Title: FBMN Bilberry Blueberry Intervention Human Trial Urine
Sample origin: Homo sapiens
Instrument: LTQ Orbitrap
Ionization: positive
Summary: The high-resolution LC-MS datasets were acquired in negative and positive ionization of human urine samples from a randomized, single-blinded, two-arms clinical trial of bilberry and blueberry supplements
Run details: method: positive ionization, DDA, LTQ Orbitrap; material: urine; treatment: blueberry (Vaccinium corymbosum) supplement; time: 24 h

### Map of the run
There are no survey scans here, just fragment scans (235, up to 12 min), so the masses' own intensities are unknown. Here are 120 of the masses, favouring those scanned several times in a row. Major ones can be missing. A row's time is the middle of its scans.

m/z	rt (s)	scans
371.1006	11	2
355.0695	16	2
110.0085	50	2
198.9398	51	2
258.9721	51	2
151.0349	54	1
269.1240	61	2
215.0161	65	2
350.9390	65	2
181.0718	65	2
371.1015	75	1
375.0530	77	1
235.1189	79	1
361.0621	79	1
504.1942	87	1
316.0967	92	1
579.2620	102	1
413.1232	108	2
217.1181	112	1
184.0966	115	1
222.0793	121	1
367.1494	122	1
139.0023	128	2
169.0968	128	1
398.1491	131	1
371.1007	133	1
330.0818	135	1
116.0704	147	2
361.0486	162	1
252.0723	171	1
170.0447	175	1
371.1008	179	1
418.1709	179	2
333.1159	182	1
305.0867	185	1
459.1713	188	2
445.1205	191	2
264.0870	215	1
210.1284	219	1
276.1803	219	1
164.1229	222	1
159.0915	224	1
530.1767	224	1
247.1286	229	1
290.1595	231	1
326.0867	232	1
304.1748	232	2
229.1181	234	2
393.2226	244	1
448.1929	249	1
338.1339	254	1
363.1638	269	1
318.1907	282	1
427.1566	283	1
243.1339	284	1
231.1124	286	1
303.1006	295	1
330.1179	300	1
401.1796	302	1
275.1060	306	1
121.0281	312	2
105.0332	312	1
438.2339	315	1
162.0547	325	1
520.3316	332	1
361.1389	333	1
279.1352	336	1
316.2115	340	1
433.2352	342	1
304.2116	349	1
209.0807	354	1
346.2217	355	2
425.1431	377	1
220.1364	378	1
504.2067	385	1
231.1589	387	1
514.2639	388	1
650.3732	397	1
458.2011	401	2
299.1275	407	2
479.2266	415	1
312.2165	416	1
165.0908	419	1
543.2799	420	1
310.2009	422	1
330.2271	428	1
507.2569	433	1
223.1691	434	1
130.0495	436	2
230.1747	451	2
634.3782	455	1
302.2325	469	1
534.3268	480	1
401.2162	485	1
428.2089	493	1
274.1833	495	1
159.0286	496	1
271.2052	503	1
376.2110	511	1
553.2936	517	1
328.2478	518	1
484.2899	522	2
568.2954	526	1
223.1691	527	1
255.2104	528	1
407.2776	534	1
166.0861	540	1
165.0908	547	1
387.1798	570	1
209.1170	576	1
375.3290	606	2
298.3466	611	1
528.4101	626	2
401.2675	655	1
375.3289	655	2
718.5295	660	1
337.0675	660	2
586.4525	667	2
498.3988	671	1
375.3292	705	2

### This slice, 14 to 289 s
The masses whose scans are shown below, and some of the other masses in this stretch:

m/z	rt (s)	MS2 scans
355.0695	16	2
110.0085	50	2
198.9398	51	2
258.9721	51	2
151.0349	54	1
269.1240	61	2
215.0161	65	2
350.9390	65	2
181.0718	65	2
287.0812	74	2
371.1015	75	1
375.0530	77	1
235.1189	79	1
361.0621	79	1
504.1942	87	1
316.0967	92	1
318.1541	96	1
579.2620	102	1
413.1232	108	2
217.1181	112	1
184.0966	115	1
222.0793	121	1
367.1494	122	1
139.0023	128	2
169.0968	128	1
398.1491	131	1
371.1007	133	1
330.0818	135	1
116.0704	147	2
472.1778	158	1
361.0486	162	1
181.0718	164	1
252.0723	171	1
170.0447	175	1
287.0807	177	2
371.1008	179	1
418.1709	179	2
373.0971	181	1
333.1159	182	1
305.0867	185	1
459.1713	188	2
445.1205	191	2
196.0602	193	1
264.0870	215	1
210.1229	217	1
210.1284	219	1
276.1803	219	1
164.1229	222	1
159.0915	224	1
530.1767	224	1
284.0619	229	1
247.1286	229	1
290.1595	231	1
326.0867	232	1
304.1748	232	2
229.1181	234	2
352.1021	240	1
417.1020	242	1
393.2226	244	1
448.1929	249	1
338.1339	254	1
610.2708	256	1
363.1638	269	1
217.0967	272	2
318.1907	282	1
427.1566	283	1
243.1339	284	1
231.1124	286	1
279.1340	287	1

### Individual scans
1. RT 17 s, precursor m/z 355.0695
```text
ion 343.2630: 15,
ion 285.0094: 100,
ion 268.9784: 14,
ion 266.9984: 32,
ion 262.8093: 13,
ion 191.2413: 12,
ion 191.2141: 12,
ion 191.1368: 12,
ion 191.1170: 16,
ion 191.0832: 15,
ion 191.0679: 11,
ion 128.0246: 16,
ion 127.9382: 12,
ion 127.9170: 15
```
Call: Likely siloxane background ion. This scan alone may not settle the call.

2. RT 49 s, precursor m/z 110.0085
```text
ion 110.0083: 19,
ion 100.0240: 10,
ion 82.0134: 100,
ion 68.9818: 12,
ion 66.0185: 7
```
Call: Likely magnesium adduct ion: MgC3H4NO2+.

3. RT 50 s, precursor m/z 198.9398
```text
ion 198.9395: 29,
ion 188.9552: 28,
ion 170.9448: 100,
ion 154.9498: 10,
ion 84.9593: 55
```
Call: Likely inorganic or metal-containing ion.

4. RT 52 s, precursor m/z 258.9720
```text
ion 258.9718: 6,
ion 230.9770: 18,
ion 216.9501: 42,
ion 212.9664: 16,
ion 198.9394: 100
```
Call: Likely inorganic or metal-containing ion.

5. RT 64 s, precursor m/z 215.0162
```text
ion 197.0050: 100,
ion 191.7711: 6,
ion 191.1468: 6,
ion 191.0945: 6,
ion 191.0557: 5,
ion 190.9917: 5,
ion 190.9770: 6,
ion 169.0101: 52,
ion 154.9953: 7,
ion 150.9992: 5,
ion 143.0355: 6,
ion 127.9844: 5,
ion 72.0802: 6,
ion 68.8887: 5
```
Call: [M+Na]+ of C6H8O7; best candidate, uncertain: Citric acid, O=C(O)CC(O)(CC(=O)O)C(=O)O. This scan alone may not settle the call.
Peak formulas, by exact mass:
- 197.0050 C6H6NaO6+
- 169.0101 C5H6NaO5+
- 154.9953 C4H4NaO5+
- 150.9992 C5H4NaO4+
Possible structures for C6H8O7 [M+Na]+ (probability):
- 0.52 Citric acid, O=C(O)CC(O)(CC(=O)O)C(=O)O
- 0.48 other

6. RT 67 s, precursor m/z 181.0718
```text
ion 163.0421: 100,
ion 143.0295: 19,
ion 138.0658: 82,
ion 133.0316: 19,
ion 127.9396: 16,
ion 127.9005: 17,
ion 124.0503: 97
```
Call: Likely formula C7H8N4O2 ([M+H]+, ion C7H9N4O2+). This scan alone may not settle the call.
Peak formulas, by exact mass:
- 138.0658 C6H8N3O+
- 124.0503 C5H6N3O+

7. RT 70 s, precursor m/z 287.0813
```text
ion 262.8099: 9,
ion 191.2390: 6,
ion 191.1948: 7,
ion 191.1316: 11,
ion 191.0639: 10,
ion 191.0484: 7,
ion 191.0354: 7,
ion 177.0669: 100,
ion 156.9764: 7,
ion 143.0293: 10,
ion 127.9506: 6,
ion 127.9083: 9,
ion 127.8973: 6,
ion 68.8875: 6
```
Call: Tentative composition C9H21O6P2+. This scan alone may not settle the call.
Peak formulas, by exact mass:
- 177.0669 C7H14O3P+
Possible structures for C9H20O6P2 [M+H]+ (probability):
- 0.29 CCC1(COP(C)(=O)OC)COP(C)(=O)OC1
- 0.71 other

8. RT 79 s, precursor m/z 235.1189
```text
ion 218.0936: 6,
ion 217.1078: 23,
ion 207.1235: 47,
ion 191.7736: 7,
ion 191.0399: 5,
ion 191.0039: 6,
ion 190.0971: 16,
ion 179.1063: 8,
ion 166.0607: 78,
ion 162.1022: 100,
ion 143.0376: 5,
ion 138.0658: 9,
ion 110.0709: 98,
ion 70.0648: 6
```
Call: Tentative: Cyclo(his-pro) (C11H14N4O2, [M+H]+), O=C1NC(Cc2cnc[nH]2)C(=O)N2CCCC12, or a close isomer.
Peak formulas, by exact mass:
- 217.1078 C11H13N4O+
- 207.1235 C10H15N4O+
- 190.0971 C10H12N3O+
- 166.0607 C7H8N3O2+
- 162.1022 C9H12N3+
- 138.0658 C6H8N3O+
- 110.0709 C5H8N3+
- 70.0648 C4H8N+

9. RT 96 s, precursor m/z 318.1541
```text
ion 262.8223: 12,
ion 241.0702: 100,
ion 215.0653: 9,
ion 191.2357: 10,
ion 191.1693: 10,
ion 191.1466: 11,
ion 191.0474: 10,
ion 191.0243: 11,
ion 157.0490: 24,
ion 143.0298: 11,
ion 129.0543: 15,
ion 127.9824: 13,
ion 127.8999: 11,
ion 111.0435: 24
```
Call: Tentative composition C14H24NO7+.
Peak formulas, by exact mass:
- 241.0702 C11H13O6+
- 157.0490 C7H9O4+
- 129.0543 C6H9O3+
- 111.0435 C6H7O2+

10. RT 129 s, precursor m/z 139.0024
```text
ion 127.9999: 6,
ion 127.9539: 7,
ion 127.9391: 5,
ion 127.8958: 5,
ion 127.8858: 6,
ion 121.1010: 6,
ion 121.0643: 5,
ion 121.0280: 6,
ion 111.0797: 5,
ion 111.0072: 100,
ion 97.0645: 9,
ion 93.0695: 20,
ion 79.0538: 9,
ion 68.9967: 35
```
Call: Tentative composition C6H3O4+.
Peak formulas, by exact mass:
- 111.0072 C5H3O3+
- 68.9967 C3HO2+
Possible structures (probability):
- 0.06 3-hydroxy-7-oxabicyclo[4.1.0]hepta-1(6),3-diene-2,5-dione, O=c1cc(O)c(=O)c2oc1=2 as [M+H]+
- 0.05 cyclohex-5-ene-1,2,3,4-tetrone, O=c1ccc(=O)c(=O)c1=O as [M+H]+
- 0.04 2,5-Furandicarboxylic acid, O=C(O)c1ccc(C(=O)O)o1 as [M+H-H2O]+
- 0.85 other

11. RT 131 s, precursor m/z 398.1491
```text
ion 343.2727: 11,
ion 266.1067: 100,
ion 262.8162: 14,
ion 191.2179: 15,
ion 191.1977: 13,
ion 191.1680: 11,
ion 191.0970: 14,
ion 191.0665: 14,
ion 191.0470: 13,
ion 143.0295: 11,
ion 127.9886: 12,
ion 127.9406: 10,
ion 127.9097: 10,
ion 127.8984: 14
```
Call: Tentative composition C16H24N5O5S+.
Peak formulas, by exact mass:
- 266.1067 C11H16N5OS+
- 191.0665 C6H11N2O5+
Possible structures for C16H23N5O5S [M+H]+ (probability):
- 0.37 2-Methylthioribosyl-trans-zeatin, CSc1nc(NCC=C(C)CO)c2ncn(C3OC(CO)C(O)C3O)c2n1
- 0.63 other

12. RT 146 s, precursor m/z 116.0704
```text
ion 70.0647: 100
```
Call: Tentatively Proline, O=C(O)C1CCCN1 or a related isomer (C5H9NO2, [M+H]+).
Peak formulas, by exact mass:
- 70.0647 C4H8N+
Possible structures for C5H9NO2 [M+H]+ (probability):
- 0.41 Proline, O=C(O)C1CCCN1
- 0.59 other

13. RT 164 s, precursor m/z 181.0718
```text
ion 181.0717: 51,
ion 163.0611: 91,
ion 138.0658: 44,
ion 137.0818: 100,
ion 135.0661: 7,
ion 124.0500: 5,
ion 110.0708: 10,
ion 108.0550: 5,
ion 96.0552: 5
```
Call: [M+H]+, C7H8N4O2, Cn1cnc2c1c(O)nc(=O)n2C, Theobromine [level 2].
Peak formulas, by exact mass:
- 181.0717 C7H9N4O2+ (precursor)
- 163.0611 C7H7N4O+
- 138.0658 C6H8N3O+
- 137.0818 C6H9N4+
- 135.0661 C6H7N4+
- 110.0708 C5H8N3+
- 108.0550 C5H6N3+
- 96.0552 C4H6N3+

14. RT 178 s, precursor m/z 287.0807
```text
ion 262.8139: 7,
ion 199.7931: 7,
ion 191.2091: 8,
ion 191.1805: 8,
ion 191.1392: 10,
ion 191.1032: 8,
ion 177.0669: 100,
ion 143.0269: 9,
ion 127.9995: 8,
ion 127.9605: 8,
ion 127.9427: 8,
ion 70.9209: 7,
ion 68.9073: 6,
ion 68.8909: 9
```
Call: Likely CCC1(COP(C)(=O)OC)COP(C)(=O)OC1 (C9H20O6P2, [M+H]+).
Peak formulas, by exact mass:
- 177.0669 C7H14O3P+
Possible structures for C9H20O6P2 [M+H]+ (probability):
- 0.71 CCC1(COP(C)(=O)OC)COP(C)(=O)OC1
- 0.29 other

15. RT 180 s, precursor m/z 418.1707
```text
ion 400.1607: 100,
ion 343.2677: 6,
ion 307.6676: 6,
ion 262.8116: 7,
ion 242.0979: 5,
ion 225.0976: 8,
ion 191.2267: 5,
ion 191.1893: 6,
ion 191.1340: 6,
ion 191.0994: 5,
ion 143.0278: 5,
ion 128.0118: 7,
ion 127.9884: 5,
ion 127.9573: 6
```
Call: Tentative composition C18H28NO10+.
Peak formulas, by exact mass:
- 400.1607 C18H26NO9+

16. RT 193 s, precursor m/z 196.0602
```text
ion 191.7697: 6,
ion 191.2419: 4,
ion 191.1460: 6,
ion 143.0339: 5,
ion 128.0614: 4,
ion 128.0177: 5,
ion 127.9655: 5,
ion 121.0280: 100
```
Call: The ion is C9H10NO4+.
Peak formulas, by exact mass:
- 121.0280 C7H5O2+

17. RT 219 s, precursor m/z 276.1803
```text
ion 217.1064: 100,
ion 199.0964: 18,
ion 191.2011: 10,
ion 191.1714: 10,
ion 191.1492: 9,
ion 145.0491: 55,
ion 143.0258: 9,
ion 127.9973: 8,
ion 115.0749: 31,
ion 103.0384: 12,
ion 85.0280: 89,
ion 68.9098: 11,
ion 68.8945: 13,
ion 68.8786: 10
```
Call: The ion is C13H26NO5+.
Peak formulas, by exact mass:
- 217.1064 C10H17O5+
- 199.0964 C10H15O4+
- 145.0491 C6H9O4+
- 115.0749 C6H11O2+
- 103.0384 C4H7O3+
- 85.0280 C4H5O2+

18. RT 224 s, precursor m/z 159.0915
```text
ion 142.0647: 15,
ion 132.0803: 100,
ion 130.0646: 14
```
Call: Likely formula C10H10N2 ([M+H]+, ion C10H11N2+).
Peak formulas, by exact mass:
- 142.0647 C10H8N+
- 132.0803 C9H10N+
- 130.0646 C9H8N+
Possible structures for C10H10N2 [M+H]+ (probability):
- 0.15 1,2,3,4-tetrahydropyrrolo[2,3-b]indole, c1ccc2c3c([nH]c2c1)NCC3
- 0.85 other

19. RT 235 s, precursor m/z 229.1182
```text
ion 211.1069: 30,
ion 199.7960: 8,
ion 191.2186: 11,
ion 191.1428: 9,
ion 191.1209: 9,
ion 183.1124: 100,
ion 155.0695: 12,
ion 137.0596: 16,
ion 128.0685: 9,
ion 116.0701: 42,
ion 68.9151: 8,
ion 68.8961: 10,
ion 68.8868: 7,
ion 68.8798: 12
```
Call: Likely formula C10H16N2O4 ([M+H]+, ion C10H17N2O4+).
Peak formulas, by exact mass:
- 211.1069 C10H15N2O3+
- 183.1124 C9H15N2O2+
- 155.0695 C8H11O3+
- 137.0596 C8H9O2+
- 116.0701 C5H10NO2+

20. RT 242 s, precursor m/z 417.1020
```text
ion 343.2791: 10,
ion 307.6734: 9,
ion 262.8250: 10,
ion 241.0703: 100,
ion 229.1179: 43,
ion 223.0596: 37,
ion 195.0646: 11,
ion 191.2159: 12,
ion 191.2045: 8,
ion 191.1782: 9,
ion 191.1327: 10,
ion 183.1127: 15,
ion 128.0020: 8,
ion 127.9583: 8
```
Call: Tentative composition C17H21O12+.
Peak formulas, by exact mass:
- 241.0703 C11H13O6+
- 223.0596 C11H11O5+
- 195.0646 C10H11O4+

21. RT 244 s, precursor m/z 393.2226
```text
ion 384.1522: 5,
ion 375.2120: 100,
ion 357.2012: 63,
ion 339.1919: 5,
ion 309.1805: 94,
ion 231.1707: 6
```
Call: Likely formula C17H32N2O8 ([M+H]+, ion C17H33N2O8+).
Peak formulas, by exact mass:
- 375.2120 C17H31N2O7+
- 357.2012 C17H29N2O6+
- 339.1919 C17H27N2O5+
- 309.1805 C16H25N2O4+
- 231.1707 C11H23N2O3+

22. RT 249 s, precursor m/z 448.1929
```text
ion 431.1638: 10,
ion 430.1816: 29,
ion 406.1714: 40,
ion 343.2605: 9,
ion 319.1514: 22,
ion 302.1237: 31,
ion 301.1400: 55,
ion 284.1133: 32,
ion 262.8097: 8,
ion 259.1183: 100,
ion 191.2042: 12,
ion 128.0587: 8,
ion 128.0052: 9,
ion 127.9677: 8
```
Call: Likely formula C19H25N7O6 ([M+H]+, ion C19H26N7O6+). Likely class: Carboxylic acids and derivatives.
Peak formulas, by exact mass:
- 430.1816 C19H24N7O5+
- 406.1714 C18H24N5O6+
- 319.1514 C14H19N6O3+
- 302.1237 C14H16N5O3+
- 301.1400 C14H17N6O2+
- 284.1133 C14H14N5O2+
- 259.1183 C13H15N4O2+
Possible structures for C19H25N7O6 [M+H]+ (probability):
- 0.13 NC1=NC2NCC(CNc3ccc(C(=O)NC(CCC(=O)O)C(=O)O)cc3)NC2C(=O)N1
- 0.03 NC1(CNc2ccc(C(=O)NC(CCC(=O)O)C(=O)O)cc2)NC(=O)C2=C(NCCN2)N1
- 0.84 other

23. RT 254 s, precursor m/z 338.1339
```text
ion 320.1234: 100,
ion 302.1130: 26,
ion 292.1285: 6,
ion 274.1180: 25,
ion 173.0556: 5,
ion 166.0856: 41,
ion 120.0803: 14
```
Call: Likely formula C15H19N3O6 ([M+H]+, ion C15H20N3O6+).
Peak formulas, by exact mass:
- 320.1234 C15H18N3O5+
- 302.1130 C15H16N3O4+
- 292.1285 C14H18N3O4+
- 274.1180 C14H16N3O3+
- 173.0556 C6H9N2O4+
- 166.0856 C9H12NO2+
- 120.0803 C8H10N+

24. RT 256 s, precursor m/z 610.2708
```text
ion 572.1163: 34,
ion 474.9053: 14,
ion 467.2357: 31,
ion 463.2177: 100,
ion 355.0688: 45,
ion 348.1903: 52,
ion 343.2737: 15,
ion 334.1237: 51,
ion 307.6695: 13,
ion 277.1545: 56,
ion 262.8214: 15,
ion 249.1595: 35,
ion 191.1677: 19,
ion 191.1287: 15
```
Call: Tentative composition C27H40N5O11+.
Peak formulas, by exact mass:
- 348.1903 C18H26N3O4+
- 343.2737 C22H35N2O+
- 334.1237 C12H20N3O8+
- 277.1545 C15H21N2O3+
- 249.1595 C14H21N2O2+
- 191.1287 C10H15N4+

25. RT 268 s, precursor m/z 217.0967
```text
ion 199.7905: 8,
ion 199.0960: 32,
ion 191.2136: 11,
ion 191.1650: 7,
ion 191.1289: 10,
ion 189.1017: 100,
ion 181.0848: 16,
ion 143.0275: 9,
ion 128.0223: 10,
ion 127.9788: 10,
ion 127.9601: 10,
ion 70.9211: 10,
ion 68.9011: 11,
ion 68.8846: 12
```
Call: Likely formula C12H12N2O2 ([M+H]+, ion C12H13N2O2+). Some main peaks are unassigned, so the spectrum may be mixed.

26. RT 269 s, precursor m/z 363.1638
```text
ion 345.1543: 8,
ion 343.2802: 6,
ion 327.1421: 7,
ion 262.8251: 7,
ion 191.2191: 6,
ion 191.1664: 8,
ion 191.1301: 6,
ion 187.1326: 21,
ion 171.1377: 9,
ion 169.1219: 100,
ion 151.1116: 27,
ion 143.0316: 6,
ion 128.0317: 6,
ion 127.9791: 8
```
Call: Tentative composition C16H27O9+.
Peak formulas, by exact mass:
- 345.1543 C16H25O8+
- 327.1421 C16H23O7+
- 187.1326 C10H19O3+
- 171.1377 C10H19O2+
- 169.1219 C10H17O2+
- 151.1116 C10H15O+

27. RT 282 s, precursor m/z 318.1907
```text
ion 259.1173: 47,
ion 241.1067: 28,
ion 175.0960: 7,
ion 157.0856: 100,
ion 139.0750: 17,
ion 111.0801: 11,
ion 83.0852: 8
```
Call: The ion is C15H28NO6+. Likely class: Fatty Acyls.
Peak formulas, by exact mass:
- 259.1173 C12H19O6+
- 241.1067 C12H17O5+
- 175.0960 C8H15O4+
- 157.0856 C8H13O3+
- 139.0750 C8H11O2+
- 111.0801 C7H11O+
- 83.0852 C6H11+

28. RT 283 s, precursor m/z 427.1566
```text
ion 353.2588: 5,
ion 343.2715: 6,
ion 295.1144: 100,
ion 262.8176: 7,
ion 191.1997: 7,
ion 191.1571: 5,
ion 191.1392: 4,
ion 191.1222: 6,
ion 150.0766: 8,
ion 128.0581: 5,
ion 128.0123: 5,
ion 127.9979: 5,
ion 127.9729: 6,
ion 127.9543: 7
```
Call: Tentative composition C18H28NaO10+. This scan alone may not settle the call.
Peak formulas, by exact mass:
- 295.1144 C13H20NaO6+
- 191.1392 C11H20NaO+

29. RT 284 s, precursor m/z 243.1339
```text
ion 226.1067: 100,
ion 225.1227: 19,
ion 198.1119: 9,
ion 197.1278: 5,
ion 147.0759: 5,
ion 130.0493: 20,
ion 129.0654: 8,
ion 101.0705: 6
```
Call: Likely formula C11H18N2O4 ([M+H]+, ion C11H19N2O4+). Likely class: Carboxylic acids and derivatives.
Peak formulas, by exact mass:
- 226.1067 C11H16NO4+
- 225.1227 C11H17N2O3+
- 198.1119 C10H16NO3+
- 197.1278 C10H17N2O2+
- 147.0759 C5H11N2O3+
- 130.0493 C5H8NO3+
- 129.0654 C5H9N2O2+
- 101.0705 C4H9N2O+

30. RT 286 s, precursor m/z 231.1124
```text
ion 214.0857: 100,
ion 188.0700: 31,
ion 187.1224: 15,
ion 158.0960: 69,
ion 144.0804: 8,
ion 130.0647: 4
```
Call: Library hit: Tetrahydroharman-3-carboxylic acid; C13H14N2O2; [M+H]+; CC1NC(C(=O)O)Cc2c1[nH]c1ccccc21.
Peak formulas, by exact mass:
- 214.0857 C13H12NO2+
- 188.0700 C11H10NO2+
- 187.1224 C12H15N2+
- 158.0960 C11H12N+
- 144.0804 C10H10N+
- 130.0647 C9H8N+ indolylmethyl (quinolinium)

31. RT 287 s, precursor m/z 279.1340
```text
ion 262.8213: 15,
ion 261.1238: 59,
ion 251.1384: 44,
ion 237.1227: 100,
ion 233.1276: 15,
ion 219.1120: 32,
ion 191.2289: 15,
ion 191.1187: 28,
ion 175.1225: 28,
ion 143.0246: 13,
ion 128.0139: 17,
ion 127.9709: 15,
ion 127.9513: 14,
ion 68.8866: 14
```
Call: Tentative composition C14H19N2O4+.
Peak formulas, by exact mass:
- 251.1384 C13H19N2O3+
- 237.1227 C12H17N2O3+
- 233.1276 C13H17N2O2+
- 219.1120 C12H15N2O2+
- 175.1225 C11H15N2+

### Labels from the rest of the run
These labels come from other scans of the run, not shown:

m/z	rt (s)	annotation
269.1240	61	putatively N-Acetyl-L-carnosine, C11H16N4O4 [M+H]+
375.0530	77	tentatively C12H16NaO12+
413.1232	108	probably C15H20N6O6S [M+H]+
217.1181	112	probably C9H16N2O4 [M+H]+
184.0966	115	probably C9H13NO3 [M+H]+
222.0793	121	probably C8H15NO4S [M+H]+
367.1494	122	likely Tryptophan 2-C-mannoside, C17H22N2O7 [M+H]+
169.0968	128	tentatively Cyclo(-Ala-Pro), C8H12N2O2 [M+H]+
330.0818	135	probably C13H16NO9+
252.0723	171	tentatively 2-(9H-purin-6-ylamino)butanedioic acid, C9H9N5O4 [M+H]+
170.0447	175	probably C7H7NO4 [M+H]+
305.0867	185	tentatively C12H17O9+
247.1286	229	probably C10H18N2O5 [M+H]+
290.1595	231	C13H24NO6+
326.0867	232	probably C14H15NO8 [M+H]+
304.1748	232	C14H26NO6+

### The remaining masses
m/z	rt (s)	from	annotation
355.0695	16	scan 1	probably a siloxane background ion
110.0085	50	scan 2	probably a magnesium adduct ion
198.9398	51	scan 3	probably an inorganic or metal-containing ion
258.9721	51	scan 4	probably an inorganic or metal-containing ion
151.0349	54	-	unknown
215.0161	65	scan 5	tentatively Citric acid, C6H8O7 [M+Na]+
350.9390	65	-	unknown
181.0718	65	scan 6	probably C7H8N4O2 [M+H]+
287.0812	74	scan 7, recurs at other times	tentatively C9H21O6P2+ (perhaps background, or a peak's tail)
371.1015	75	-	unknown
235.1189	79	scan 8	tentatively Cyclo(his-pro) or an isomer, C11H14N4O2 [M+H]+
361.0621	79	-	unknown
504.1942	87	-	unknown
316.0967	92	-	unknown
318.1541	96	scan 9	tentatively C14H24NO7+
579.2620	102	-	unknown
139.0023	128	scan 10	tentatively C6H3O4+
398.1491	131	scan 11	tentatively C16H24N5O5S+
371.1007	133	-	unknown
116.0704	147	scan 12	tentatively Proline or an isomer, C5H9NO2 [M+H]+
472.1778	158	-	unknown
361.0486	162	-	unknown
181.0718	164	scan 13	putatively Theobromine, C7H8N4O2 [M+H]+
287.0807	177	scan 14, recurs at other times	likely CCC1(COP(C)(=O)OC)COP(C)(=O)OC1, C9H20O6P2 [M+H]+, usually a lab contaminant (perhaps background, or a peak's tail)
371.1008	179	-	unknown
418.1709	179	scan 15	tentatively C18H28NO10+
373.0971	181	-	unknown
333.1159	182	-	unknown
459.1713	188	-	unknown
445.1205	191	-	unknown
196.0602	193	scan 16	C9H10NO4+
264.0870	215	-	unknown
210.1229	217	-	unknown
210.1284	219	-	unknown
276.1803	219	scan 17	C13H26NO5+
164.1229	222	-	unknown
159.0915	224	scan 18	probably C10H10N2 [M+H]+
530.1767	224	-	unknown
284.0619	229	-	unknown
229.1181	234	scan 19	probably C10H16N2O4 [M+H]+
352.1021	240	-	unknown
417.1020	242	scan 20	tentatively C17H21O12+
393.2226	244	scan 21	probably C17H32N2O8 [M+H]+
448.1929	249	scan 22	probably C19H25N7O6 [M+H]+
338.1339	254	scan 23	probably C15H19N3O6 [M+H]+
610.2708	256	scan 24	tentatively C27H40N5O11+
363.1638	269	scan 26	tentatively C16H27O9+
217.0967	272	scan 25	probably C12H12N2O2 [M+H]+ (the spectrum may be mixed)
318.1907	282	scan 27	C15H28NO6+
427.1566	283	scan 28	tentatively C18H28NaO10+
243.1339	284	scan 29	probably C11H18N2O4 [M+H]+
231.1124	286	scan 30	putatively Tetrahydroharman-3-carboxylic acid, C13H14N2O2 [M+H]+
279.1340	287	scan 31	tentatively C14H19N2O4+